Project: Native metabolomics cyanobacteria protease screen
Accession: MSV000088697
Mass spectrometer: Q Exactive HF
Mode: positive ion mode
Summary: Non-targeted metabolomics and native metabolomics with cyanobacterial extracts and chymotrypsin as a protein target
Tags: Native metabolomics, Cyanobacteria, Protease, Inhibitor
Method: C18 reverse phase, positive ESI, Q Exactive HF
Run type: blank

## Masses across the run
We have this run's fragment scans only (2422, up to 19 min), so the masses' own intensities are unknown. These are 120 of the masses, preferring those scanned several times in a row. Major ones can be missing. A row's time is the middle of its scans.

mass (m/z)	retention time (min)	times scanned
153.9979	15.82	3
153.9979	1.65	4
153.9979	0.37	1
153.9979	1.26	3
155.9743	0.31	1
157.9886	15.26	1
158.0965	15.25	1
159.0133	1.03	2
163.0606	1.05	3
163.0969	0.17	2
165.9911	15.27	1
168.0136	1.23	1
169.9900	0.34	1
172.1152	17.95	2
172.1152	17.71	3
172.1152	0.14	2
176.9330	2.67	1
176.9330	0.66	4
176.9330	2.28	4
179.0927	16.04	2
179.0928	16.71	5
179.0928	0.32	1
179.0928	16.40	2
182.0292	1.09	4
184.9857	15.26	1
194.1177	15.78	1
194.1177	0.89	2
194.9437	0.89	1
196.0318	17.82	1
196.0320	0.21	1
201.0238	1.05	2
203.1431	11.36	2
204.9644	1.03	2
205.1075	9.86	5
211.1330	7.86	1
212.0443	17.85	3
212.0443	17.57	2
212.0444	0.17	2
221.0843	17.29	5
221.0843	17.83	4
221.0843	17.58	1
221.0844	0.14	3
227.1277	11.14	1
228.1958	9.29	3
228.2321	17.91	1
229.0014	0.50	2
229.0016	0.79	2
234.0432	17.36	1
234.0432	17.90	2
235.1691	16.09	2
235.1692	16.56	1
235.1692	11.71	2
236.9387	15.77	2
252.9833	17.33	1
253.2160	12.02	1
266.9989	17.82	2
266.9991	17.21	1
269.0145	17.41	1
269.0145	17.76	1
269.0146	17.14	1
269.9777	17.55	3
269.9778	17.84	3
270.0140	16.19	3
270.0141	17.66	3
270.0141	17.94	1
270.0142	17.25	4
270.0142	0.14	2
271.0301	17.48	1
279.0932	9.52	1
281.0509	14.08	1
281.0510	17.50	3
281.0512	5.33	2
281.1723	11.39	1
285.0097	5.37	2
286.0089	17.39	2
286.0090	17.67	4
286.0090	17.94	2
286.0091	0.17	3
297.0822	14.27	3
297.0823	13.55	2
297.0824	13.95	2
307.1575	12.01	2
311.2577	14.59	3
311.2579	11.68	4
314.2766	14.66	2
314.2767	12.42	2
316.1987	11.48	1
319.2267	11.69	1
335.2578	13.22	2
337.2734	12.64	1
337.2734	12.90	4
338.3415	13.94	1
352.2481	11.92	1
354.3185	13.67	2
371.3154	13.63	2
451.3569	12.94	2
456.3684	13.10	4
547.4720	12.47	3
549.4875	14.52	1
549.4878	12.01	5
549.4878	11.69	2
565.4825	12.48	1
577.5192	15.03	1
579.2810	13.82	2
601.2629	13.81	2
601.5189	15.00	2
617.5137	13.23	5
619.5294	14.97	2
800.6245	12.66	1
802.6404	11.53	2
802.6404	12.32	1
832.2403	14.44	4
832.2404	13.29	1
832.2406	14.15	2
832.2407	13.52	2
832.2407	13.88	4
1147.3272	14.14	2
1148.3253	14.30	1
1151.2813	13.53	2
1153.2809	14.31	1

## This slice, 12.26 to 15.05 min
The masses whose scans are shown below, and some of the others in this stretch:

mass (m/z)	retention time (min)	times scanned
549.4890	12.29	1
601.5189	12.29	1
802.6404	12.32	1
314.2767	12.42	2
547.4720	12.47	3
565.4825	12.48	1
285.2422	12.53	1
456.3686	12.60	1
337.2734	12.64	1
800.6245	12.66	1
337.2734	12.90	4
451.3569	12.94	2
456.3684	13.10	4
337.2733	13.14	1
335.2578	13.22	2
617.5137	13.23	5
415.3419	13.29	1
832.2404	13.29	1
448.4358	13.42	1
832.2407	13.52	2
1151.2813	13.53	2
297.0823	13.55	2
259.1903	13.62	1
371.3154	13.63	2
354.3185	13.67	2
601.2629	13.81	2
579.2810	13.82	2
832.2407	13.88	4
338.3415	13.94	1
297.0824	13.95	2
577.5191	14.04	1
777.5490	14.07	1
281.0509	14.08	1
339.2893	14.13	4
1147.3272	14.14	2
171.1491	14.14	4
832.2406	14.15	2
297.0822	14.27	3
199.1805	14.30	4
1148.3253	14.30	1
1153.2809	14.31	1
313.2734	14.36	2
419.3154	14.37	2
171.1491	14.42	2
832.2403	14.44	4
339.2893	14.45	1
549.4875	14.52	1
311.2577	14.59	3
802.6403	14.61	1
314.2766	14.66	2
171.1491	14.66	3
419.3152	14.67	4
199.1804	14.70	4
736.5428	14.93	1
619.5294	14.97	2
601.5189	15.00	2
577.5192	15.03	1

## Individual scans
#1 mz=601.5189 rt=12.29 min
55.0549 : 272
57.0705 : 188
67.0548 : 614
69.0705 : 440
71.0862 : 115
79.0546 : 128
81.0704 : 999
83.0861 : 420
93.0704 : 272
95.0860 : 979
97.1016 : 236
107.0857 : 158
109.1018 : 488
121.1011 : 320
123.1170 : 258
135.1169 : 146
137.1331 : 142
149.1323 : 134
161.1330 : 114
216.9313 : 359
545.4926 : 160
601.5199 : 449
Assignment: Likely formula C39H70O5 ([M+H-H2O]+, ion C39H69O4+). Confidence 0.89.
Peak assignments:
  55.0549 C4H7+
  57.0705 C4H9+
  67.0548 C5H7+
  69.0705 C5H9+
  71.0862 C5H11+
  79.0546 C6H7+
  81.0704 C6H9+
  83.0861 C6H11+
  93.0704 C7H9+
  95.0860 C7H11+
  97.1016 C7H13+
  107.0857 C8H11+
  109.1018 C8H13+
  121.1011 C9H13+
  123.1170 C9H15+
  135.1169 C10H15+
  137.1331 C10H17+
  149.1323 C11H17+
  161.1330 C12H17+
  601.5199 C39H69O4+ (precursor)

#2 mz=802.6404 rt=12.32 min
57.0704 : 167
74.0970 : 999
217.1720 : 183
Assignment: Fragments with one fitting formula: 74.0970 C4H12N+, 57.0704 C4H9+.

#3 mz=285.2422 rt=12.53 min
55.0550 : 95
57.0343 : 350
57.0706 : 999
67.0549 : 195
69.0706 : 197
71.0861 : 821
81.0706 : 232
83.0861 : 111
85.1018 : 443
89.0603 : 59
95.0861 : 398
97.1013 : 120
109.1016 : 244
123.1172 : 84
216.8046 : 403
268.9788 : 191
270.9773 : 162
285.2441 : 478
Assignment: Likely formula C17H34O4 ([M+H-H2O]+, ion C17H33O3+). Confidence 0.84. Likely class: Glycerolipids.
Peak assignments:
  55.0550 C4H7+
  57.0343 C3H5O+
  57.0706 C4H9+
  67.0549 C5H7+
  69.0706 C5H9+
  71.0861 C5H11+
  81.0706 C6H9+
  83.0861 C6H11+
  85.1018 C6H13+
  95.0861 C7H11+
  97.1013 C7H13+
  109.1016 C8H13+
  123.1172 C9H15+
  285.2441 C17H33O3+ (precursor)

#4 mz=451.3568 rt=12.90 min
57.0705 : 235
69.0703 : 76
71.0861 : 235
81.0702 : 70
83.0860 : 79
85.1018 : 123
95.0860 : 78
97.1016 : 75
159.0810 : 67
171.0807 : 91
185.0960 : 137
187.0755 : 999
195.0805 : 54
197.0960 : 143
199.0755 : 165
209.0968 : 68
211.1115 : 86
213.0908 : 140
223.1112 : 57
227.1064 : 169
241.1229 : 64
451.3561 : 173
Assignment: [M+H]+ of C31H46O2; a weak lead is Phylloquinone, CC(=CCC1=C(C)C(=O)c2ccccc2C1=O)CCCC(C)CCCC(C)CCCC(C)C or something close to it. Confidence 0.57. Likely class: Prenol lipids.
Peak assignments:
  57.0705 C4H9+
  69.0703 C5H9+
  71.0861 C5H11+
  81.0702 C6H9+
  83.0860 C6H11+
  85.1018 C6H13+
  95.0860 C7H11+
  97.1016 C7H13+
  159.0810 C11H11O+
  171.0807 C12H11O+
  185.0960 C13H13O+
  187.0755 C12H11O2+
  195.0805 C14H11O+
  197.0960 C14H13O+
  199.0755 C13H11O2+
  209.0968 C15H13O+
  241.1229 C16H17O2+
  451.3561 C31H47O2+ (precursor)

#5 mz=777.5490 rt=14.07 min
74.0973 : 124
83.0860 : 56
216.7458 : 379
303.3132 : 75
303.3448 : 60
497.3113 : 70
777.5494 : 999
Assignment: Fragments with one fitting formula: 83.0860 C6H11+, 74.0973 C4H12N+.

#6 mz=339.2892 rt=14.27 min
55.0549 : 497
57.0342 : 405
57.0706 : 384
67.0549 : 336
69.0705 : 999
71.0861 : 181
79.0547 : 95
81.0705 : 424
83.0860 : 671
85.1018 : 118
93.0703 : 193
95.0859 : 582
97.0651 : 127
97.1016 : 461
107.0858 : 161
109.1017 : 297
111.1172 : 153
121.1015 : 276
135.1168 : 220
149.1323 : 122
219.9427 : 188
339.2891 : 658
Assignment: Likely formula C21H40O4 ([M+H-H2O]+, ion C21H39O3+). Confidence 0.98. Likely class: Glycerolipids.
Peak assignments:
  55.0549 C4H7+
  57.0342 C3H5O+
  57.0706 C4H9+
  67.0549 C5H7+
  69.0705 C5H9+
  71.0861 C5H11+
  79.0547 C6H7+
  81.0705 C6H9+
  83.0860 C6H11+
  85.1018 C6H13+
  93.0703 C7H9+
  95.0859 C7H11+
  97.0651 C6H9O+
  97.1016 C7H13+
  107.0858 C8H11+
  109.1017 C8H13+
  111.1172 C8H15+
  121.1015 C9H13+
  135.1168 C10H15+
  149.1323 C11H17+
  339.2891 C21H39O3+ (precursor)

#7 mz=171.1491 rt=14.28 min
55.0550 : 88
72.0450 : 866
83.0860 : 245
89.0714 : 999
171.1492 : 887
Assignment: Likely formula C9H18N2O ([M+H]+, ion C9H19N2O+). Confidence 0.91.
Peak assignments:
  55.0550 C4H7+
  72.0450 C3H6NO+ (C6H13N lost)
  83.0860 C6H11+ (C3H8N2O lost)
  89.0714 C3H9N2O+ (C6H10 lost)
  171.1492 C9H19N2O+ (precursor)
Possible structures for C9H18N2O [M+H]+ (probability):
  3-Cyclohexyl-1,1-dimethylurea, CN(C)C(=O)NC1CCCCC1 (0.28)
  something else (0.72)

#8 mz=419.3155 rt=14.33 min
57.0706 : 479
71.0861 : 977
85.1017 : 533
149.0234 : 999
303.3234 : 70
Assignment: Formula C26H42O4 ([M+H]+), rings plus double bonds: 6. No structure assigned.
Peak assignments:
  57.0706 C4H9+
  71.0861 C5H11+
  85.1017 C6H13+
  149.0234 C8H5O3+

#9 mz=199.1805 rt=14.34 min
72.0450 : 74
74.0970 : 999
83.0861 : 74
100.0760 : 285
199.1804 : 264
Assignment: Likely formula C11H22N2O ([M+H]+, ion C11H23N2O+). Confidence 0.96.
Peak assignments:
  72.0450 C3H6NO+
  74.0970 C4H12N+
  83.0861 C6H11+
  100.0760 C5H10NO+ (C6H13N lost)
  199.1804 C11H23N2O+ (precursor)
Possible structures for C11H22N2O [M+H]+ (probability):
  3-cyclohexyl-1,1-diethylurea, CCN(CC)C(=O)NC1CCCCC1 (0.20)
  something else (0.80)

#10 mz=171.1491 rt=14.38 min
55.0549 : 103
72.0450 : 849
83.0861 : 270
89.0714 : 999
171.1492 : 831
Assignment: Likely formula C9H18N2O ([M+H]+, ion C9H19N2O+). Confidence 0.91.
Peak assignments:
  55.0549 C4H7+
  72.0450 C3H6NO+ (C6H13N lost)
  83.0861 C6H11+ (C3H8N2O lost)
  89.0714 C3H9N2O+ (C6H10 lost)
  171.1492 C9H19N2O+ (precursor)
Possible structures for C9H18N2O [M+H]+ (probability):
  3-Cyclohexyl-1,1-dimethylurea, CN(C)C(=O)NC1CCCCC1 (0.28)
  something else (0.72)

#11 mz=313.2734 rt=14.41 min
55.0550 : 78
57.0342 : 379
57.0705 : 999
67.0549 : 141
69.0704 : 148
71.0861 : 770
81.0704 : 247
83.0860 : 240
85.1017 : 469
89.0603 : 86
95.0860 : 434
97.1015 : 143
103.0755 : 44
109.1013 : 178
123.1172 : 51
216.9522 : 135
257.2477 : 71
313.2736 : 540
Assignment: Ion formula C19H37O3+; adduct and structure open. Confidence 1.00. Likely class: Glycerolipids.
Peak assignments:
  55.0550 C4H7+
  57.0342 C3H5O+
  57.0705 C4H9+
  67.0549 C5H7+
  69.0704 C5H9+
  71.0861 C5H11+
  81.0704 C6H9+
  83.0860 C6H11+
  85.1017 C6H13+
  95.0860 C7H11+
  97.1015 C7H13+
  103.0755 C5H11O2+
  109.1013 C8H13+
  123.1172 C9H15+
  257.2477 C16H33O2+ (C3H4O lost)
  313.2736 C19H37O3+ (precursor)

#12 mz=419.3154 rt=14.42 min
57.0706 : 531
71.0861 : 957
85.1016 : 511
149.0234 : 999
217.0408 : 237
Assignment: Level 4: C26H42O4 | [M+H]+.
Peak assignments:
  57.0706 C4H9+
  71.0861 C5H11+
  85.1016 C6H13+
  149.0234 C8H5O3+

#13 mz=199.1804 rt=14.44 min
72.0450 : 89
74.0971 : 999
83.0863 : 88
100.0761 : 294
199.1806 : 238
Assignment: Likely formula C11H22N2O ([M+H]+, ion C11H23N2O+). Confidence 0.96.
Peak assignments:
  72.0450 C3H6NO+
  74.0971 C4H12N+
  83.0863 C6H11+
  100.0761 C5H10NO+ (C6H13N lost)
  199.1806 C11H23N2O+ (precursor)
Possible structures for C11H22N2O [M+H]+ (probability):
  3-cyclohexyl-1,1-diethylurea, CCN(CC)C(=O)NC1CCCCC1 (0.20)
  something else (0.80)

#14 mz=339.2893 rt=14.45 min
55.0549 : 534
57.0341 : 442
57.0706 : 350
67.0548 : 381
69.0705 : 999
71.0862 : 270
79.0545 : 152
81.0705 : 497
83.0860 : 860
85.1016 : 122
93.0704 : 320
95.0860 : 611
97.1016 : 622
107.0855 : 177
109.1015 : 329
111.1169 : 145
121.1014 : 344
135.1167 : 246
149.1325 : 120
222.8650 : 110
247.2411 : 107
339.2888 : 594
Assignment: Ion formula C21H39O3+; adduct and structure open. Confidence 1.00. Likely class: Glycerolipids.
Peak assignments:
  55.0549 C4H7+
  57.0341 C3H5O+
  57.0706 C4H9+
  67.0548 C5H7+
  69.0705 C5H9+
  71.0862 C5H11+
  79.0545 C6H7+
  81.0705 C6H9+
  83.0860 C6H11+
  85.1016 C6H13+
  93.0704 C7H9+
  95.0860 C7H11+
  97.1016 C7H13+
  107.0855 C8H11+
  109.1015 C8H13+
  111.1169 C8H15+
  121.1014 C9H13+
  135.1167 C10H15+
  149.1325 C11H17+
  339.2888 C21H39O3+ (precursor)

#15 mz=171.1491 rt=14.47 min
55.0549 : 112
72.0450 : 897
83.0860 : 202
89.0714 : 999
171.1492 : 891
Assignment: Likely formula C9H18N2O ([M+H]+, ion C9H19N2O+). Confidence 0.91.
Peak assignments:
  55.0549 C4H7+
  72.0450 C3H6NO+ (C6H13N lost)
  83.0860 C6H11+ (C3H8N2O lost)
  89.0714 C3H9N2O+ (C6H10 lost)
  171.1492 C9H19N2O+ (precursor)
Possible structures for C9H18N2O [M+H]+ (probability):
  3-Cyclohexyl-1,1-dimethylurea, CN(C)C(=O)NC1CCCCC1 (0.28)
  something else (0.72)

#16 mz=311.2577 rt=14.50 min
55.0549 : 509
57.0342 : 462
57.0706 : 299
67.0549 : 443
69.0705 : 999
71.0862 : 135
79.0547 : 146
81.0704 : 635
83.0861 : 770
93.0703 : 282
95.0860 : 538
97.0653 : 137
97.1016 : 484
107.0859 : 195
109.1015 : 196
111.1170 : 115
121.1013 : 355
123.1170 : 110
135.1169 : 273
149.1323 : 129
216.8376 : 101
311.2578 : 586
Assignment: Ion formula C19H35O3+; adduct and structure open. Confidence 1.00. Likely class: Glycerolipids.
Peak assignments:
  55.0549 C4H7+
  57.0342 C3H5O+
  57.0706 C4H9+
  67.0549 C5H7+
  69.0705 C5H9+
  71.0862 C5H11+
  79.0547 C6H7+
  81.0704 C6H9+
  83.0861 C6H11+
  93.0703 C7H9+
  95.0860 C7H11+
  97.0653 C6H9O+
  97.1016 C7H13+
  107.0859 C8H11+
  109.1015 C8H13+
  111.1170 C8H15+
  121.1013 C9H13+
  123.1170 C9H15+
  135.1169 C10H15+
  149.1323 C11H17+
  311.2578 C19H35O3+ (precursor)

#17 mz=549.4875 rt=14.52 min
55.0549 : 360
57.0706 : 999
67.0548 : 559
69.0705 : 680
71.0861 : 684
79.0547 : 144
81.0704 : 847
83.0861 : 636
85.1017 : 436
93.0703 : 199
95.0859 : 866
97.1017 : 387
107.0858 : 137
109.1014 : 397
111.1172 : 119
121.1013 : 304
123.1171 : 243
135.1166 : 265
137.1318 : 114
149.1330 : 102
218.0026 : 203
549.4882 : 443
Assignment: Ion formula C35H65O4+; adduct and structure open. Confidence 1.00. Likely class: Glycerolipids.
Peak assignments:
  55.0549 C4H7+
  57.0706 C4H9+
  67.0548 C5H7+
  69.0705 C5H9+
  71.0861 C5H11+
  79.0547 C6H7+
  81.0704 C6H9+
  83.0861 C6H11+
  85.1017 C6H13+
  93.0703 C7H9+
  95.0859 C7H11+
  97.1017 C7H13+
  107.0858 C8H11+
  109.1014 C8H13+
  111.1172 C8H15+
  121.1013 C9H13+
  123.1171 C9H15+
  135.1166 C10H15+
  149.1330 C11H17+
  549.4882 C35H65O4+ (precursor)

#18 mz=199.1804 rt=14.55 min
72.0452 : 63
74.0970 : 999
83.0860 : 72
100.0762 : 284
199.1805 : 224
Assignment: Likely formula C11H22N2O ([M+H]+, ion C11H23N2O+). Confidence 0.96. Likely class: Organic carbonic acids and derivatives.
Peak assignments:
  72.0452 C3H6NO+
  74.0970 C4H12N+
  83.0860 C6H11+
  100.0762 C5H10NO+ (C6H13N lost)
  199.1805 C11H23N2O+ (precursor)
Possible structures for C11H22N2O [M+H]+ (probability):
  3-cyclohexyl-1,1-diethylurea, CCN(CC)C(=O)NC1CCCCC1 (0.20)
  something else (0.80)

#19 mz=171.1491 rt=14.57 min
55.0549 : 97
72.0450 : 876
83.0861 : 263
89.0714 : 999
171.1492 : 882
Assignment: Likely formula C9H18N2O ([M+H]+, ion C9H19N2O+). Confidence 0.91.
Peak assignments:
  55.0549 C4H7+
  72.0450 C3H6NO+ (C6H13N lost)
  83.0861 C6H11+ (C3H8N2O lost)
  89.0714 C3H9N2O+ (C6H10 lost)
  171.1492 C9H19N2O+ (precursor)
Possible structures for C9H18N2O [M+H]+ (probability):
  3-Cyclohexyl-1,1-dimethylurea, CN(C)C(=O)NC1CCCCC1 (0.28)
  something else (0.72)

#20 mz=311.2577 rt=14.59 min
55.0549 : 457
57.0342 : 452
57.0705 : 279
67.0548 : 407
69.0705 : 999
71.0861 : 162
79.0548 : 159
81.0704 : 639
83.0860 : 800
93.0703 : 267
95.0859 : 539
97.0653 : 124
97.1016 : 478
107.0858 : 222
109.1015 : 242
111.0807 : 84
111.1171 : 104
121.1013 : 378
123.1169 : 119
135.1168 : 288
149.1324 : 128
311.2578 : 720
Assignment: Ion formula C19H35O3+; adduct and structure open. Confidence 1.00. Likely class: Glycerolipids.
Peak assignments:
  55.0549 C4H7+
  57.0342 C3H5O+
  57.0705 C4H9+
  67.0548 C5H7+
  69.0705 C5H9+
  71.0861 C5H11+
  79.0548 C6H7+
  81.0704 C6H9+
  83.0860 C6H11+
  93.0703 C7H9+
  95.0859 C7H11+
  97.0653 C6H9O+
  97.1016 C7H13+
  107.0858 C8H11+
  109.1015 C8H13+
  111.0807 C7H11O+
  111.1171 C8H15+
  121.1013 C9H13+
  123.1169 C9H15+
  135.1168 C10H15+
  149.1324 C11H17+
  311.2578 C19H35O3+ (precursor)

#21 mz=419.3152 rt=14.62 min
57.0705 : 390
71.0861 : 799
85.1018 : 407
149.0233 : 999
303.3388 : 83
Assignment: C26H43O4+ fits the precursor's mass; [M+H]+ of C26H42O4. Structure not assigned.
Peak assignments:
  57.0705 C4H9+
  71.0861 C5H11+
  85.1018 C6H13+
  149.0233 C8H5O3+

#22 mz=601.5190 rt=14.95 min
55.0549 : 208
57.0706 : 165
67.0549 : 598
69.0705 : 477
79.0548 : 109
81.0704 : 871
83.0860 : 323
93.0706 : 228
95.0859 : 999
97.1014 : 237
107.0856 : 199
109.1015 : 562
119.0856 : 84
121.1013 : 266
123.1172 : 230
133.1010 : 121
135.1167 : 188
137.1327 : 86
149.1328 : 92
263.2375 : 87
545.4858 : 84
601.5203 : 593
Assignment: Likely formula C39H70O5 ([M+H-H2O]+, ion C39H69O4+). Confidence 0.90. Likely class: Glycerolipids.
Peak assignments:
  55.0549 C4H7+
  57.0706 C4H9+
  67.0549 C5H7+
  69.0705 C5H9+
  79.0548 C6H7+
  81.0704 C6H9+
  83.0860 C6H11+
  93.0706 C7H9+
  95.0859 C7H11+
  97.1014 C7H13+
  107.0856 C8H11+
  109.1015 C8H13+
  119.0856 C9H11+
  121.1013 C9H13+
  123.1172 C9H15+
  133.1010 C10H13+
  135.1167 C10H15+
  137.1327 C10H17+
  149.1328 C11H17+
  263.2375 C18H31O+
  601.5203 C39H69O4+ (precursor)

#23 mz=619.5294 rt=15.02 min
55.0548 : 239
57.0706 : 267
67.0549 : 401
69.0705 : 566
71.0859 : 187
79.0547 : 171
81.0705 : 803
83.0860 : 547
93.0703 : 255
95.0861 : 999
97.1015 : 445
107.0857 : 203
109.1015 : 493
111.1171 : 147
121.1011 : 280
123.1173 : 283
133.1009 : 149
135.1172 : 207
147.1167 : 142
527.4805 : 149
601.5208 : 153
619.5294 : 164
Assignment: Elutes with scan 22, and the two masses fit one molecule, C39H70O5, as [M+H-H2O]+ there and [M+H]+ here. That would make the ion C39H71O5+.
Peak assignments:
  55.0548 C4H7+
  57.0706 C4H9+
  67.0549 C5H7+
  69.0705 C5H9+
  71.0859 C5H11+
  79.0547 C6H7+
  81.0705 C6H9+
  83.0860 C6H11+
  93.0703 C7H9+
  95.0861 C7H11+
  97.1015 C7H13+
  107.0857 C8H11+
  109.1015 C8H13+
  111.1171 C8H15+
  121.1011 C9H13+
  123.1173 C9H15+
  133.1009 C10H13+
  135.1172 C10H15+
  147.1167 C11H15+
  601.5208 C39H69O4+ (H2O lost)
  619.5294 C39H71O5+ (precursor)

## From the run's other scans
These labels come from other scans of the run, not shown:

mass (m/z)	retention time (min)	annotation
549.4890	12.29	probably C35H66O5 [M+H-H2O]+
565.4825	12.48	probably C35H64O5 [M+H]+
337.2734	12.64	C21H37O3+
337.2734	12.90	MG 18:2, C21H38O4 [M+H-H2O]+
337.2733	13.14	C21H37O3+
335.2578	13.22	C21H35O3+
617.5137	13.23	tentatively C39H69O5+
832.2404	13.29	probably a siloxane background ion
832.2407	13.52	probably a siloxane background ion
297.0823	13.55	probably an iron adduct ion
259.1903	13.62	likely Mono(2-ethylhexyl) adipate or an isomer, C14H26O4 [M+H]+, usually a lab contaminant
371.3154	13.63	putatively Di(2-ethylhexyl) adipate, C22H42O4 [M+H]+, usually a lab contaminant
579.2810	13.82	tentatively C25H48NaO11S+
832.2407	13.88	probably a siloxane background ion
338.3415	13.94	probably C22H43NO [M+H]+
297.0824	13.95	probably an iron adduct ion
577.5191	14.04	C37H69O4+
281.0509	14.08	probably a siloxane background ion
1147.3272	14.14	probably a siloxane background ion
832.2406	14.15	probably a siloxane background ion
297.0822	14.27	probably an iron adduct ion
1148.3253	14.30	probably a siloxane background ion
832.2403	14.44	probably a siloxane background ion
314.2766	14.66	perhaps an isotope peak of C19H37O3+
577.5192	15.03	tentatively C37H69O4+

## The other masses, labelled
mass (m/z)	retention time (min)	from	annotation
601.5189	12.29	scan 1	probably C39H70O5 [M+H-H2O]+
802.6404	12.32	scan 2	unknown
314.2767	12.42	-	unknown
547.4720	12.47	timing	probably [M+H-H2O]+ of the molecule that gives 565.4825 (C35H64O5)
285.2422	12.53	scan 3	probably C17H34O4 [M+H-H2O]+
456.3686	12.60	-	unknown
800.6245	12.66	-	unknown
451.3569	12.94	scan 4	tentatively Phylloquinone or an isomer, C31H46O2 [M+H]+
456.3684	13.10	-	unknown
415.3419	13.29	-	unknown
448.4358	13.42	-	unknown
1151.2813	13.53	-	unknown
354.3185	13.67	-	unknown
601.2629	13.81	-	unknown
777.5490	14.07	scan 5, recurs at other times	unknown (perhaps background, or a peak's tail)
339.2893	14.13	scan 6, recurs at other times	probably C21H40O4 [M+H-H2O]+ (perhaps background, or a peak's tail)
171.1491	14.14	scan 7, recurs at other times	probably C9H18N2O [M+H]+ (perhaps background, or a peak's tail)
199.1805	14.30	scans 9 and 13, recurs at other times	probably C11H22N2O [M+H]+ (perhaps background, or a peak's tail)
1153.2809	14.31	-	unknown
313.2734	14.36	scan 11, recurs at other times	C19H37O3+ (perhaps background, or a peak's tail)
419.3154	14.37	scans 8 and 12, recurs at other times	probably C26H42O4 [M+H]+ (perhaps background, or a peak's tail)
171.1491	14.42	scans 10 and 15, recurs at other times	probably C9H18N2O [M+H]+ (perhaps background, or a peak's tail)
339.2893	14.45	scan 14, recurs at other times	C21H39O3+ (perhaps background, or a peak's tail)
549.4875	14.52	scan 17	C35H65O4+
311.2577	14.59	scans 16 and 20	C19H35O3+
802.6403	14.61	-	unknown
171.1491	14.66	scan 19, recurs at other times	probably C9H18N2O [M+H]+ (perhaps background, or a peak's tail)
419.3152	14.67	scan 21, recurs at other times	probably C26H42O4 [M+H]+ (perhaps background, or a peak's tail)
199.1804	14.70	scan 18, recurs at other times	probably C11H22N2O [M+H]+ (perhaps background, or a peak's tail)
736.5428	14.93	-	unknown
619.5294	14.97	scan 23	probably C39H70O5 [M+H]+
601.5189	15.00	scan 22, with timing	probably [M+H-H2O]+ of the molecule that gives 619.5294 (C39H70O5)

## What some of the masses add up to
- At 12.48 min, 2 masses probably come from one molecule, C35H64O5: 565.4825 [M+H]+ and 547.4720 [M+H-H2O]+.
- At 14.97 min, 2 masses probably come from one molecule, C39H70O5: 619.5294 [M+H]+ and 601.5189 [M+H-H2O]+.